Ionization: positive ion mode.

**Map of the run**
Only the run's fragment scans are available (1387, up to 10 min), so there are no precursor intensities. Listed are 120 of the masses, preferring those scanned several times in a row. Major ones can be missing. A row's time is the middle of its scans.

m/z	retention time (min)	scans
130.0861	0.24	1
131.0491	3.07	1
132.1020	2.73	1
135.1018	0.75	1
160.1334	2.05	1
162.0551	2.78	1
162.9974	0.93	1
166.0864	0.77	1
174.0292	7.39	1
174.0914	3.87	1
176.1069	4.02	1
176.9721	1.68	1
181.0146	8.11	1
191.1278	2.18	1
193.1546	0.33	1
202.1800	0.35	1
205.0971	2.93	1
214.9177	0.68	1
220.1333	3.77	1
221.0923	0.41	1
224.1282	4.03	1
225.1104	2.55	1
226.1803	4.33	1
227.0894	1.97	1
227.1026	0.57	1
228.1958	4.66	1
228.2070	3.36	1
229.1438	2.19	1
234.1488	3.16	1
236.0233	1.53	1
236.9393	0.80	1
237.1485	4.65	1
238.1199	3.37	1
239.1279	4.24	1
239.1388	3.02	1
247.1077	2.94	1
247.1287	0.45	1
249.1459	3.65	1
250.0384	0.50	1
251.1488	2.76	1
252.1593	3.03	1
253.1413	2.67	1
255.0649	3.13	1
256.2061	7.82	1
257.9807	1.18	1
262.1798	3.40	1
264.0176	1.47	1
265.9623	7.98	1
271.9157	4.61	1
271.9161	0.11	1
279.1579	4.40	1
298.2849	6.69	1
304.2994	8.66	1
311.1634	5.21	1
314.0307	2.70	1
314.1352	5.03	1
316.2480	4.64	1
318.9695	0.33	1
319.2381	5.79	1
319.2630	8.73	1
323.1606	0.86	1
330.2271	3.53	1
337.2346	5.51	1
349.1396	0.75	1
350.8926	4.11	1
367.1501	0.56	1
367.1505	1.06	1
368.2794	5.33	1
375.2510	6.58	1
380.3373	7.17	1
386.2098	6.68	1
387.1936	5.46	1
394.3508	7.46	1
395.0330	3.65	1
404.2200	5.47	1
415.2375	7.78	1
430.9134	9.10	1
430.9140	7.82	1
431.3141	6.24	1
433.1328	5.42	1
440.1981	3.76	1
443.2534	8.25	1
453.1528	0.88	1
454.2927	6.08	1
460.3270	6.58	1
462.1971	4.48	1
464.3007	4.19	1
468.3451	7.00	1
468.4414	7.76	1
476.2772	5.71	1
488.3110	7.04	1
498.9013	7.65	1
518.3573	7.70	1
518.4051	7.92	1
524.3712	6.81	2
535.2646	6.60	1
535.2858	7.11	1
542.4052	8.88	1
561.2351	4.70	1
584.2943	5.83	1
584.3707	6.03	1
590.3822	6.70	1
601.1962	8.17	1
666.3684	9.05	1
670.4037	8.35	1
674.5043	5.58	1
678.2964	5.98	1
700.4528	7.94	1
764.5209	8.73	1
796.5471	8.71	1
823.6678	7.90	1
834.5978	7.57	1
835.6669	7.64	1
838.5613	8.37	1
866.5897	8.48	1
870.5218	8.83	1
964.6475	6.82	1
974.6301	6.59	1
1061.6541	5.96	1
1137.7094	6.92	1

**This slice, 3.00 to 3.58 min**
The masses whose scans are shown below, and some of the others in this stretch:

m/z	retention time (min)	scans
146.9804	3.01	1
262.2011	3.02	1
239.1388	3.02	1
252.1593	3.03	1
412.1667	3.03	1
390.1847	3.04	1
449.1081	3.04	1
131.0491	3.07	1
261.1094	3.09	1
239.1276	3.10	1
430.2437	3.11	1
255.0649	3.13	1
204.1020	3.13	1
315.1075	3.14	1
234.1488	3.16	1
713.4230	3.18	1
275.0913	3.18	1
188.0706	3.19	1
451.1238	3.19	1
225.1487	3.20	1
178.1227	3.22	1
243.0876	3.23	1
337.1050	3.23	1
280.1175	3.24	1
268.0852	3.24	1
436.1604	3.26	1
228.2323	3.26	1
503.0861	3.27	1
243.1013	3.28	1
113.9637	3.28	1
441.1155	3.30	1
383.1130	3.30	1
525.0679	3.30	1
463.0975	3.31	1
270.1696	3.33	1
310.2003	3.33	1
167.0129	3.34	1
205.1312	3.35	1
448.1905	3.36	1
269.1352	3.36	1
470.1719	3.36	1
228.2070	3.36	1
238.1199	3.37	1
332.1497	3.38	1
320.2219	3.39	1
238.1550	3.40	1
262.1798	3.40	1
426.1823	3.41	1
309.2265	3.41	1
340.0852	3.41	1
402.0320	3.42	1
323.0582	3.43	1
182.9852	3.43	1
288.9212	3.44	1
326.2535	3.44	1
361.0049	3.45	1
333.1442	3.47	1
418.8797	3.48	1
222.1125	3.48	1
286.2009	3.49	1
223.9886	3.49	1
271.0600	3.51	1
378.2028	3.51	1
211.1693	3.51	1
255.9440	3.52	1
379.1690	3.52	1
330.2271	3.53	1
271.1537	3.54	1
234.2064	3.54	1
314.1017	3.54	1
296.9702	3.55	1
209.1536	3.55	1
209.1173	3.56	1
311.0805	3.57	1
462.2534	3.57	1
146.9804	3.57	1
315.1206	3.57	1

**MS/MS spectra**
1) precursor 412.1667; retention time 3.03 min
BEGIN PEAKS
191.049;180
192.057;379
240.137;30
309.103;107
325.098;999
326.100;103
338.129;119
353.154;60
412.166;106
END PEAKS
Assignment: Tentative formulas, best first: C20H27N3NaO3S+ 0.19.

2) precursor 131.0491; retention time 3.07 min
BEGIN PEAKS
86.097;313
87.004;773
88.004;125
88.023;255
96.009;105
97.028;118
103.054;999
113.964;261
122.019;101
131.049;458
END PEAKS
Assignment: Mass differences fit CO to 103.054. Low-mass fragments fit 103.054 C8H7+.

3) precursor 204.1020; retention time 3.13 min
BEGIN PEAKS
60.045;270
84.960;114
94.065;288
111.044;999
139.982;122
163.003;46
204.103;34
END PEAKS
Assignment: [M+H]+ of C12H13NO2; best candidate, uncertain: [5-(anilinomethyl)furan-2-yl]methanol, OCc1ccc(CNc2ccccc2)o1. Estimated probability 0.55.
Possible structures for C12H13NO2 [M+H]+ (probability):
[5-(anilinomethyl)furan-2-yl]methanol, OCc1ccc(CNc2ccccc2)o1 (0.55)
3-[(phenylamino)methylidene]pentane-2,4-dione, CC(=O)C(=CNc1ccccc1)C(C)=O (0.04)
not listed (0.41)
Peak formulas, by exact mass:
204.103 = C12H14NO2+ precursor
111.044 = C6H7O2+ (loss of C6H7N)
94.065 = C6H8N+
60.045 = C2H6NO+

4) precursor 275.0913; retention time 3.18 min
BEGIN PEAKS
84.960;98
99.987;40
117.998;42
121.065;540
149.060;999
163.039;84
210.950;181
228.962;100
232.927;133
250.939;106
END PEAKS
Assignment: [M+H]+ of C15H14O5; best candidate, uncertain: 6'-Hydroxy-O-desmethylangolensin, CC(C(=O)c1c(O)cc(O)cc1O)c1ccc(O)cc1. Estimated probability 0.65. Likely class: Stilbenes.
Possible structures for C15H14O5 [M+H]+ (probability):
6'-Hydroxy-O-desmethylangolensin, CC(C(=O)c1c(O)cc(O)cc1O)c1ccc(O)cc1 (0.65)
5'-Hydroxy-O-desmethylangolensin, CC(C(=O)c1cc(O)c(O)cc1O)c1ccc(O)cc1 (0.06)
3'-Hydroxy-O-desmethylangolensin, CC(C(=O)c1ccc(O)c(O)c1O)c1ccc(O)cc1 (0.04)
not listed (0.25)
Peak formulas, by exact mass:
163.039 = C9H7O3+
149.060 = C9H9O2+
121.065 = C8H9O+

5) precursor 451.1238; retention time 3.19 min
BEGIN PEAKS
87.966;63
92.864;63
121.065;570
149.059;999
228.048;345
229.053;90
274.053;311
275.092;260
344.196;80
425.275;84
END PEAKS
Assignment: Likely formula C21H22O11 ([M+H]+, ion C21H23O11+). A better scan would help confirm this. Estimated probability 0.86.
Peak formulas, by exact mass:
275.092 = C15H15O5+
149.059 = C9H9O2+
121.065 = C8H9O+

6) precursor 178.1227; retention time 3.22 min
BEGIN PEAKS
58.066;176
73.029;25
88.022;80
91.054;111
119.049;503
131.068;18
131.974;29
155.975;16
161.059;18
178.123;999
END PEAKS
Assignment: The ion is C11H16NO+. Estimated probability 1.00.
Possible structures for C11H16NO [M]+ (probability):
(3-formylphenyl)methyl-trimethylazanium, C[N+](C)(C)Cc1cccc(C=O)c1 (0.34)
(2-formylphenyl)methyl-trimethylazanium, C[N+](C)(C)Cc1ccccc1C=O (0.27)
trimethyl(phenacyl)azanium, C[N+](C)(C)CC(=O)c1ccccc1 (0.16)
(4-formylphenyl)methyl-trimethylazanium, C[N+](C)(C)Cc1ccc(C=O)cc1 (0.04)
not listed (0.19)
Peak formulas, by exact mass:
178.123 = C11H16NO+ precursor
119.049 = C8H7O+ (loss of C3H9N)
91.054 = C7H7+ (loss of C4H9NO)
58.066 = C3H8N+

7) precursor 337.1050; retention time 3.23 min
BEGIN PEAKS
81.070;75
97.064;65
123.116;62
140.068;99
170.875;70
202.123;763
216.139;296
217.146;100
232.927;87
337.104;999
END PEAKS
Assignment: Tentative composition C18H18NaO5+. A better scan would help confirm this.

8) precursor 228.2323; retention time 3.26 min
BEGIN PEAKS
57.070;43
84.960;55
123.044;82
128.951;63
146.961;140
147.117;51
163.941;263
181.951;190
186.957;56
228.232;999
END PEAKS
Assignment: Reads as inorganic or metal-containing ion. Estimated probability 0.80.

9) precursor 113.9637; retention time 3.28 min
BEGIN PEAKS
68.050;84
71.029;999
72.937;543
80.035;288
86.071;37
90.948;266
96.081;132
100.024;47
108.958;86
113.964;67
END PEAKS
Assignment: Probably not a sample metabolite as such: iron adduct ion, FeC2H4NO+. A better scan would help confirm this. Estimated probability 0.95.

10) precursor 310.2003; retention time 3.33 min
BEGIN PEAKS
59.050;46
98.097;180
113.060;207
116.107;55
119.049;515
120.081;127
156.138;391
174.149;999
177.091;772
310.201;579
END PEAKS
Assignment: Tentative composition C17H28NO4+. Estimated probability 0.78.
Peak formulas, by exact mass:
310.201 = C17H28NO4+ precursor
177.091 = C11H13O2+
174.149 = C9H20NO2+
156.138 = C9H18NO+
120.081 = C8H10N+
119.049 = C8H7O+
116.107 = C6H14NO+
113.060 = C6H9O2+
98.097 = C6H12N+
59.050 = C3H7O+

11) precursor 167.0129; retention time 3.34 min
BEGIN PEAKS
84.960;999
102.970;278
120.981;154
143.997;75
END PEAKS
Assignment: Reads as inorganic or metal-containing ion. Estimated probability 0.80.

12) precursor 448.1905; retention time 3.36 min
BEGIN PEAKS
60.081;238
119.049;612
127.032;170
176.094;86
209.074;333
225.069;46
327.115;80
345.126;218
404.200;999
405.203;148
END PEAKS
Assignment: Mass differences fit CO2 to 404.200. Tentative formulas, best first: C22H30N3O5S+ 0.65. If right, neutral C22H29N3O5S, [M+H]+. Assuming C22H30N3O5S+: fragments: 404.200 C21H30N3O3S+, 345.126 C18H21N2O3S+, 209.074 C10H13N2OS+, 127.032 C5H7N2S+, 119.049 C8H7O+, 60.081 C3H10N+.

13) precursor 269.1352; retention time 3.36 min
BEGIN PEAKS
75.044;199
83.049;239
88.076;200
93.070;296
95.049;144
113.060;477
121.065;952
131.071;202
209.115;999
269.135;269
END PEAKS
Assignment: Mass differences fit C2H4O2 to 209.115. Low-mass fragments fit 131.071 C6H11O3+, 113.060 C6H9O2+, 93.070 C7H9+, 88.076 C4H10NO+, 83.049 C5H7O+, 75.044 C3H7O2+.

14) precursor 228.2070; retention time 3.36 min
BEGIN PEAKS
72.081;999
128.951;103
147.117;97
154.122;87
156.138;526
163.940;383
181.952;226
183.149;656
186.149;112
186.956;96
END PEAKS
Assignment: Tentative composition C12H26N3O+. Estimated probability 0.58.
Peak formulas, by exact mass:
183.149 = C10H19N2O+ (loss of C2H7N)
156.138 = C9H18NO+ (loss of C3H8N2)
154.122 = C9H16NO+ (loss of C3H10N2)
72.081 = C4H10N+

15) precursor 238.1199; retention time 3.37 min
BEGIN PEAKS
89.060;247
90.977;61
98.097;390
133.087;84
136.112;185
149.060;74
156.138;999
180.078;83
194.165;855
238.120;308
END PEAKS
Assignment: Low-mass fragments fit 156.138 C9H18NO+, 136.112 C9H14N+, 133.087 C6H13O3+, 98.097 C6H12N+, 89.060 C4H9O2+.

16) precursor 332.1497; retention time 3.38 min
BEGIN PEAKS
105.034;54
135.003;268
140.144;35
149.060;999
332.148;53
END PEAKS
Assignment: [M+NH4]+ of C18H18O5; probably Diethylene glycol dibenzoate, O=C(OCCOCCOC(=O)c1ccccc1)c1ccccc1 or a near isomer. Estimated probability 0.85. Likely class: Benzene and substituted derivatives.
Possible structures for C18H18O5 [M+NH4]+ (probability):
Diethylene glycol dibenzoate, O=C(OCCOCCOC(=O)c1ccccc1)c1ccccc1 (0.47)
not listed (0.53)
Peak formulas, by exact mass:
332.148 = C18H22NO5+ precursor
149.060 = C9H9O2+
105.034 = C7H5O+

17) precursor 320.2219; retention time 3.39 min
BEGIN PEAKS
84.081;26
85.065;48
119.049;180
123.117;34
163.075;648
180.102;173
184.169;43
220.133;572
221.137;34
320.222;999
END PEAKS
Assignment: Likely formula C19H29NO3 ([M+H]+, ion C19H30NO3+). Estimated probability 0.99. Likely class: Benzene and substituted derivatives.
Possible structures for C19H29NO3 [M+H]+ (probability):
Cc1ccc(C(=O)OCCN2C(C)(C)CC(O)CC2(C)C)cc1 (in silico) (0.15)
not listed (0.85)
Peak formulas, by exact mass:
320.222 = C19H30NO3+ precursor
220.133 = C13H18NO2+
184.169 = C11H22NO+
180.102 = C10H14NO2+
163.075 = C10H11O2+
123.117 = C9H15+
119.049 = C8H7O+
85.065 = C5H9O+
84.081 = C5H10N+

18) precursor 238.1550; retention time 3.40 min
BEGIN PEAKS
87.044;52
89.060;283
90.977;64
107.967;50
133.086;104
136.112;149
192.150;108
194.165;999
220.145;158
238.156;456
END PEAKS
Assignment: Likely formula C12H19N3O2 ([M+H]+, ion C12H20N3O2+). Estimated probability 0.86.
Peak formulas, by exact mass:
238.156 = C12H20N3O2+ precursor
220.145 = C12H18N3O+ (loss of H2O)
194.165 = C11H20N3+ (loss of CO2)
192.150 = C11H18N3+ (loss of CH2O2)
136.112 = C9H14N+
87.044 = C4H7O2+

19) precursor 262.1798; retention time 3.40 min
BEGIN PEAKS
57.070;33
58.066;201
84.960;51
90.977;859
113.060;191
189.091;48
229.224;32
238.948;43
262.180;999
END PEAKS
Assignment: The ion is C16H24NO2+. A better scan would help confirm this.

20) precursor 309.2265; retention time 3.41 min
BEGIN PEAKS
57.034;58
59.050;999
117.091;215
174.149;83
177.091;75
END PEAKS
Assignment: Likely formula C15H32O6 ([M+H]+, ion C15H33O6+). Estimated probability 0.98. Likely class: Organooxygen compounds.
Possible structures for C15H32O6 [M+H]+ (probability):
PPG (5), CC(O)COC(C)COC(C)COC(C)COC(C)CO (0.28)
CC(O)COCC(C)OC(C)COCC(C)OC(C)CO (0.08)
CC(O)COC(C)COCC(C)OCC(C)OCC(C)O (0.04)
OCCCOCCCOCCCOCCCOCCCO (0.03)
not listed (0.57)
Peak formulas, by exact mass:
117.091 = C6H13O2+
59.050 = C3H7O+
57.034 = C3H5O+

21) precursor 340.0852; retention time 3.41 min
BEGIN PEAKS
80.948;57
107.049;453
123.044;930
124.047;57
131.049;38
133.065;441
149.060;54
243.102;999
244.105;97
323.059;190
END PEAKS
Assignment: Likely formula C15H14O6S ([M+NH4]+, ion C15H18NO6S+). Estimated probability 0.98.
Possible structures for C15H14O6S [M+NH4]+ (probability):
O=S(=O)(O)Oc1ccc(C2COc3cc(O)ccc3C2)cc1 (0.24)
O=S(=O)(O)Oc1cccc(C2COc3cc(O)ccc3C2)c1 (in silico) (0.03)
O=S(=O)(O)Oc1ccc2c(c1)OCC(c1ccc(O)cc1)C2 (in silico) (0.03)
not listed (0.70)
Peak formulas, by exact mass:
323.059 = C15H15O6S+ (loss of NH3)
243.102 = C15H15O3+ (loss of H3NO3S)
149.060 = C9H9O2+
133.065 = C9H9O+
123.044 = C7H7O2+
107.049 = C7H7O+

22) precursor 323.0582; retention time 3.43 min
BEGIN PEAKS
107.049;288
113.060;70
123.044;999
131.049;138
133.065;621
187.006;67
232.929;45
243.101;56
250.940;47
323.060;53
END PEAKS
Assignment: Elutes with scan 21, and the two masses fit one molecule, C15H14O6S, as [M+NH4]+ there and [M+H]+ here. That would make the ion C15H15O6S+.
Possible structures for C15H14O6S [M+H]+ (probability):
O=S(=O)(O)Oc1ccc(C2COc3cc(O)ccc3C2)cc1 (0.31)
not listed (0.69)
Peak formulas, by exact mass:
323.060 = C15H15O6S+ precursor
243.101 = C15H15O3+ (loss of SO3)
187.006 = C7H7O4S+
133.065 = C9H9O+
131.049 = C9H7O+
123.044 = C7H7O2+
113.060 = C6H9O2+
107.049 = C7H7O+

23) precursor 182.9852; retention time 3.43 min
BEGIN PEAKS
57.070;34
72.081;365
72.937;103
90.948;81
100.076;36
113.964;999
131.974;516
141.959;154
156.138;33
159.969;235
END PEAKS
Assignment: Probably not a sample metabolite as such: iron adduct ion, FeC5H7N2O2+. Estimated probability 0.82.

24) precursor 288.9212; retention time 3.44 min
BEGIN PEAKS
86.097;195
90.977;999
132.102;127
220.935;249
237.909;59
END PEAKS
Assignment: Reads as inorganic or metal-containing ion. Estimated probability 0.80.

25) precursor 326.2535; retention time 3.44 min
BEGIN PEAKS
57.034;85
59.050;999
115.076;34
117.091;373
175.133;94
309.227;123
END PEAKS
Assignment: Appears at about the same time as scan 20, and together they fit one molecule, C15H32O6, as [M+H]+ there and [M+NH4]+ here. Likely PPG (5), CC(O)COC(C)COC(C)COC(C)COC(C)CO (C15H32O6, [M+NH4]+). Estimated probability 0.71. Likely class: Organooxygen compounds.
Possible structures for C15H32O6 [M+NH4]+ (probability):
PPG (5), CC(O)COC(C)COC(C)COC(C)COC(C)CO (0.71)
OCCCOCCCOCCCOCCCOCCCO (0.09)
CC(O)COCC(C)OC(C)COCC(C)OC(C)CO (0.03)
not listed (0.17)
Peak formulas, by exact mass:
309.227 = C15H33O6+ (loss of NH3)
175.133 = C9H19O3+
117.091 = C6H13O2+
59.050 = C3H7O+
57.034 = C3H5O+

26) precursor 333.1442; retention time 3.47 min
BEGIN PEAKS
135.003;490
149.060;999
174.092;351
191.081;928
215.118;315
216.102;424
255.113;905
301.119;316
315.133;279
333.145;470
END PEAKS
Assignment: Tentative composition C17H21N2O5+. Estimated probability 0.69.
Peak formulas, by exact mass:
333.145 = C17H21N2O5+ precursor
315.133 = C17H19N2O4+ (loss of H2O)
301.119 = C16H17N2O4+ (loss of CH4O)
255.113 = C15H15N2O2+ (loss of C2H6O3)
216.102 = C13H14NO2+
215.118 = C13H15N2O+
191.081 = C10H11N2O2+
174.092 = C11H12NO+
149.060 = C9H9O2+
135.003 = C2H3N2O5+

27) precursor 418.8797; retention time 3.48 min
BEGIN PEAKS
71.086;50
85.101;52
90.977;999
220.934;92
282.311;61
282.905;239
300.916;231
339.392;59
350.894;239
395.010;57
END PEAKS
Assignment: Reads as inorganic or metal-containing ion. Estimated probability 0.80.

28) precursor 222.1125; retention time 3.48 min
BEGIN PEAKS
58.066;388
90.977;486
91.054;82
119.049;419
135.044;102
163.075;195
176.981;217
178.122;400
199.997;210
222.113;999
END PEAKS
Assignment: The ion is C12H16NO3+. A better scan would help confirm this. Estimated probability 0.98.
Possible structures for C12H16NO3 [M]+ (probability):
C[N+](C)(C)CC(=O)c1ccc(C(=O)O)cc1 (in silico) (0.09)
C[N+](C)(C)C(C(=O)O)C(=O)c1ccccc1 (in silico) (0.09)
not listed (0.82)
Peak formulas, by exact mass:
222.113 = C12H16NO3+ precursor
178.122 = C11H16NO+ (loss of CO2)
163.075 = C10H11O2+ (loss of C2H5NO)
135.044 = C8H7O2+ (loss of C4H9NO)
119.049 = C8H7O+
91.054 = C7H7+
58.066 = C3H8N+

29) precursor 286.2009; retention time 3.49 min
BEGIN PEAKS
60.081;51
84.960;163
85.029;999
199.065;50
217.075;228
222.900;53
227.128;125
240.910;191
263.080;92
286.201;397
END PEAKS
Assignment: CAR 8:1, C15H27NO4, [M+H]+; acylcarnitine by its class-specific fragments.
Peak formulas, by exact mass:
286.201 = C15H28NO4+ precursor
227.128 = C12H19O4+ (loss of C3H9N)
85.029 = C4H5O2+
60.081 = C3H10N+

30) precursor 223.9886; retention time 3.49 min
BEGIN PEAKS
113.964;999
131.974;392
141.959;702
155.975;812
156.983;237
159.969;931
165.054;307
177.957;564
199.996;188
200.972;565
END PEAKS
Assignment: Reads as inorganic or metal-containing ion. Estimated probability 0.80.

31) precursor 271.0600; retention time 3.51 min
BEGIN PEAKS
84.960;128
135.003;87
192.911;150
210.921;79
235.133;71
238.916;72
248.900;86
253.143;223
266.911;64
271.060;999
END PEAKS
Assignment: Tentative composition C15H11O5+. Another ion of the same compound would help confirm this.

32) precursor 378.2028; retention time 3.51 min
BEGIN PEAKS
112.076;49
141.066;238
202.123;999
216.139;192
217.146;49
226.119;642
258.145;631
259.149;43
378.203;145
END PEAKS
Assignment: Tentative composition C19H28N3O5+. Another ion of the same compound would help confirm this. Estimated probability 0.54.
Peak formulas, by exact mass:
378.203 = C19H28N3O5+ precursor
258.145 = C11H20N3O4+
226.119 = C10H16N3O3+
216.139 = C14H18NO+
202.123 = C13H16NO+
141.066 = C6H9N2O2+
112.076 = C6H10NO+

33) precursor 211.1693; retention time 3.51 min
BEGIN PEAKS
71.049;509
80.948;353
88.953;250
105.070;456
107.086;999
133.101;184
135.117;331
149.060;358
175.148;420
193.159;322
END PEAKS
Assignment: The ion is C13H23O2+. Estimated probability 0.98.
Peak formulas, by exact mass:
193.159 = C13H21O+ (loss of H2O)
175.148 = C13H19+ (loss of 2 H2O)
135.117 = C10H15+ (loss of C3H8O2)
133.101 = C10H13+
107.086 = C8H11+
105.070 = C8H9+
71.049 = C4H7O+

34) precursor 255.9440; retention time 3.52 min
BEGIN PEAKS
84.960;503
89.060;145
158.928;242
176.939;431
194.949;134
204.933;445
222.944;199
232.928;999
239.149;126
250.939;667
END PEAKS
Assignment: Reads as inorganic or metal-containing ion. Estimated probability 0.80.

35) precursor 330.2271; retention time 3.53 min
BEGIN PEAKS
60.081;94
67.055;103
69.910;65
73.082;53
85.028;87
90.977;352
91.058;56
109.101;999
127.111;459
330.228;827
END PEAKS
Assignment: The ion is C17H32NO5+. Estimated probability 1.00.
Peak formulas, by exact mass:
330.228 = C17H32NO5+ precursor
127.111 = C8H15O+
109.101 = C8H13+
85.028 = C4H5O2+
67.055 = C5H7+
60.081 = C3H10N+

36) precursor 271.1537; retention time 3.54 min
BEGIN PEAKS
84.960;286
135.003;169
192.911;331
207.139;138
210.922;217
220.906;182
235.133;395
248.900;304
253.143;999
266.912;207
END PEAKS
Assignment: Likely formula C14H22O5 ([M+H]+, ion C14H23O5+).

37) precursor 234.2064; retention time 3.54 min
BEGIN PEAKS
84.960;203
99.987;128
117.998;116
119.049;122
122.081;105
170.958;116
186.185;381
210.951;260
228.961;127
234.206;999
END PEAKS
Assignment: Tentative composition C12H28NO3+. The call may need more than this one scan.

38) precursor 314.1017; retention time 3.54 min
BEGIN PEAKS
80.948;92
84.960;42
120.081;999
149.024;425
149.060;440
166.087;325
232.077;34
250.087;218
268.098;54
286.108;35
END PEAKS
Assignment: Likely 2-[(1-carboxy-2-phenylethyl)carbamoyl]benzoic acid, O=C(O)c1ccccc1C(=O)NC(Cc1ccccc1)C(=O)O (C17H15NO5, [M+H]+). Estimated probability 0.76. Likely class: Carboxylic acids and derivatives.
Possible structures for C17H15NO5 [M+H]+ (probability):
2-[(1-carboxy-2-phenylethyl)carbamoyl]benzoic acid, O=C(O)c1ccccc1C(=O)NC(Cc1ccccc1)C(=O)O (0.76)
not listed (0.24)
Peak formulas, by exact mass:
268.098 = C16H14NO3+ (loss of CH2O2)
250.087 = C16H12NO2+ (loss of CH2O2 + H2O)
166.087 = C9H12NO2+ (piece *NC(Cc1ccccc1)C(=O)O)
149.060 = C9H9O2+ (piece *C(Cc1ccccc1)C(=O)O)
149.024 = C8H5O3+ (piece *C(=O)c1ccccc1C(=O)O)
120.081 = C8H10N+ phenylalanine immonium

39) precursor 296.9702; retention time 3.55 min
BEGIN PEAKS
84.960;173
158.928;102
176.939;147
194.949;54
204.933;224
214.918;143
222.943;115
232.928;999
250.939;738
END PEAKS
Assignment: Reads as inorganic or metal-containing ion. Estimated probability 0.80.

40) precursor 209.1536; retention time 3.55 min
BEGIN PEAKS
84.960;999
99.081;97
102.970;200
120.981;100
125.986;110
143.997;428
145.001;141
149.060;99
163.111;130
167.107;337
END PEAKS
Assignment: The ion is C13H21O2+. A better scan would help confirm this. Much of the strong signal is not assigned to this ion.

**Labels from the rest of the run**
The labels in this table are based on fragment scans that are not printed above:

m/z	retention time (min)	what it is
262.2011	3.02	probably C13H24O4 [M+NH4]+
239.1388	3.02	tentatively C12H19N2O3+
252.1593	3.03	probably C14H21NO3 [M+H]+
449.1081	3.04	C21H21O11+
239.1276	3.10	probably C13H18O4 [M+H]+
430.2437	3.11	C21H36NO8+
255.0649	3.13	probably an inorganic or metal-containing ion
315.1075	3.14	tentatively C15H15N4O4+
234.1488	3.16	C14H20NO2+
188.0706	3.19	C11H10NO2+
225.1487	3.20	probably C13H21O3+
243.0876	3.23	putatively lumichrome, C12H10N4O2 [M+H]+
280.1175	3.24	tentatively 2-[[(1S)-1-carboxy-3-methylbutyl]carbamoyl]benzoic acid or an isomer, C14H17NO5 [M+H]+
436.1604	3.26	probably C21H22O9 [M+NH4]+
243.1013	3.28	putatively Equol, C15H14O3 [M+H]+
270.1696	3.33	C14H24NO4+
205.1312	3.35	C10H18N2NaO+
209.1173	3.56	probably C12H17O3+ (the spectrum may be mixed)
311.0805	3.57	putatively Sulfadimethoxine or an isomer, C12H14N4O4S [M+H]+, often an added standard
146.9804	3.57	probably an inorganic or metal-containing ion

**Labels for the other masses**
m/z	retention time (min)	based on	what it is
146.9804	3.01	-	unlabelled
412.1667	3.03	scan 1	unlabelled
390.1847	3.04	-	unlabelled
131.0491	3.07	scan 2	unlabelled
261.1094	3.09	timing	probably [M+Na]+ of the molecule that gives 239.1276 (C13H18O4)
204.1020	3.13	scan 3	tentatively [5-(anilinomethyl)furan-2-yl]methanol, C12H13NO2 [M+H]+
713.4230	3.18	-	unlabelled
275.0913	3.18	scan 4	tentatively 6'-Hydroxy-O-desmethylangolensin, C15H14O5 [M+H]+
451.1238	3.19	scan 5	probably C21H22O11 [M+H]+
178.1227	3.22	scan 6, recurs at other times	C11H16NO+ (perhaps background, or a peak's tail)
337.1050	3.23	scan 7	tentatively C18H18NaO5+
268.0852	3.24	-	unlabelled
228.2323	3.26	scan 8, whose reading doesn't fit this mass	unlabelled
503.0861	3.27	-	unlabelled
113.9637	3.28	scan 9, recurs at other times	probably an iron adduct ion (perhaps background, or a peak's tail)
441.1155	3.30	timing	probably [M+Na]+ of the molecule that gives 436.1604 (C21H22O9)
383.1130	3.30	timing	probably [M+H-2H2O]+ of the molecule that gives 436.1604 (C21H22O9)
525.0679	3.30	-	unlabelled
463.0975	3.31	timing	probably [M+2Na-H]+ of the molecule that gives 436.1604 (C21H22O9)
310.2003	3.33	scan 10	tentatively C17H28NO4+
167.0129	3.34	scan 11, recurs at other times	probably an inorganic or metal-containing ion (perhaps background, or a peak's tail)
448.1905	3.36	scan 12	unlabelled
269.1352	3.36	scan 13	unlabelled
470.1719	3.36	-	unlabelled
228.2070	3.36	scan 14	tentatively C12H26N3O+
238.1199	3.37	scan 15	unlabelled
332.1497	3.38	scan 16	likely Diethylene glycol dibenzoate or an isomer, C18H18O5 [M+NH4]+, usually a lab contaminant
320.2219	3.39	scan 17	probably C19H29NO3 [M+H]+
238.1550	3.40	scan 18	probably C12H19N3O2 [M+H]+
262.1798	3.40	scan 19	probably C16H24NO2+
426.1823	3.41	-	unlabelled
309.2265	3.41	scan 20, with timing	probably [M+H]+ of the molecule that gives 326.2535 (likely PPG (5)), usually a lab contaminant
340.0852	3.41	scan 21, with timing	probably [M+NH4]+ of the molecule that gives 323.0582 (C15H14O6S)
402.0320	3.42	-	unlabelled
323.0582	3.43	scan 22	probably C15H14O6S [M+H]+
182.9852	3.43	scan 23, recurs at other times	probably an iron adduct ion (perhaps background, or a peak's tail)
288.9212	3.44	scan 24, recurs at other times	probably an inorganic or metal-containing ion (perhaps background, or a peak's tail)
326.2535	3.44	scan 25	likely PPG (5), C15H32O6 [M+NH4]+, usually a lab contaminant
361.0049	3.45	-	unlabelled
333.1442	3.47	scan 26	tentatively C17H21N2O5+
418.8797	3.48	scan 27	probably an inorganic or metal-containing ion
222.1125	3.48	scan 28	probably C12H16NO3+
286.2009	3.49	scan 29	CAR 8:1, C15H27NO4 [M+H]+
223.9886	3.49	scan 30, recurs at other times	probably an inorganic or metal-containing ion (perhaps background, or a peak's tail)
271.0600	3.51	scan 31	tentatively C15H11O5+
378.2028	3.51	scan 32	tentatively C19H28N3O5+
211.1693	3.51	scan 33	C13H23O2+
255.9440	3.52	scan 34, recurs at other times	probably an inorganic or metal-containing ion (perhaps background, or a peak's tail)
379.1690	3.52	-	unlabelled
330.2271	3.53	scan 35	C17H32NO5+
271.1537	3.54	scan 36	probably C14H22O5 [M+H]+
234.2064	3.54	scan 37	tentatively C12H28NO3+
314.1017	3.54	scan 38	likely 2-[(1-carboxy-2-phenylethyl)carbamoyl]benzoic acid, C17H15NO5 [M+H]+
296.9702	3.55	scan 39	probably an inorganic or metal-containing ion
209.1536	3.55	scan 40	probably C13H21O2+ (the spectrum may be mixed)
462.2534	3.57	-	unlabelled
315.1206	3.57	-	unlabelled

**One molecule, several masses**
- At 3.10 min, 2 masses probably come from one molecule, C13H18O4: 239.1276 [M+H]+ and 261.1094 [M+Na]+.
- At 3.26 min, 4 masses probably come from one molecule, C21H22O9: 436.1604 [M+NH4]+, 441.1155 [M+Na]+, 383.1130 [M+H-2H2O]+ and 463.0975 [M+2Na-H]+.
- At 3.43 min, 2 masses probably come from one molecule, C15H14O6S: 323.0582 [M+H]+ and 340.0852 [M+NH4]+.
- At 3.44 min, 2 masses probably come from one molecule, likely PPG (5) (C15H32O6), usually a lab contaminant: 326.2535 [M+NH4]+ and 309.2265 [M+H]+.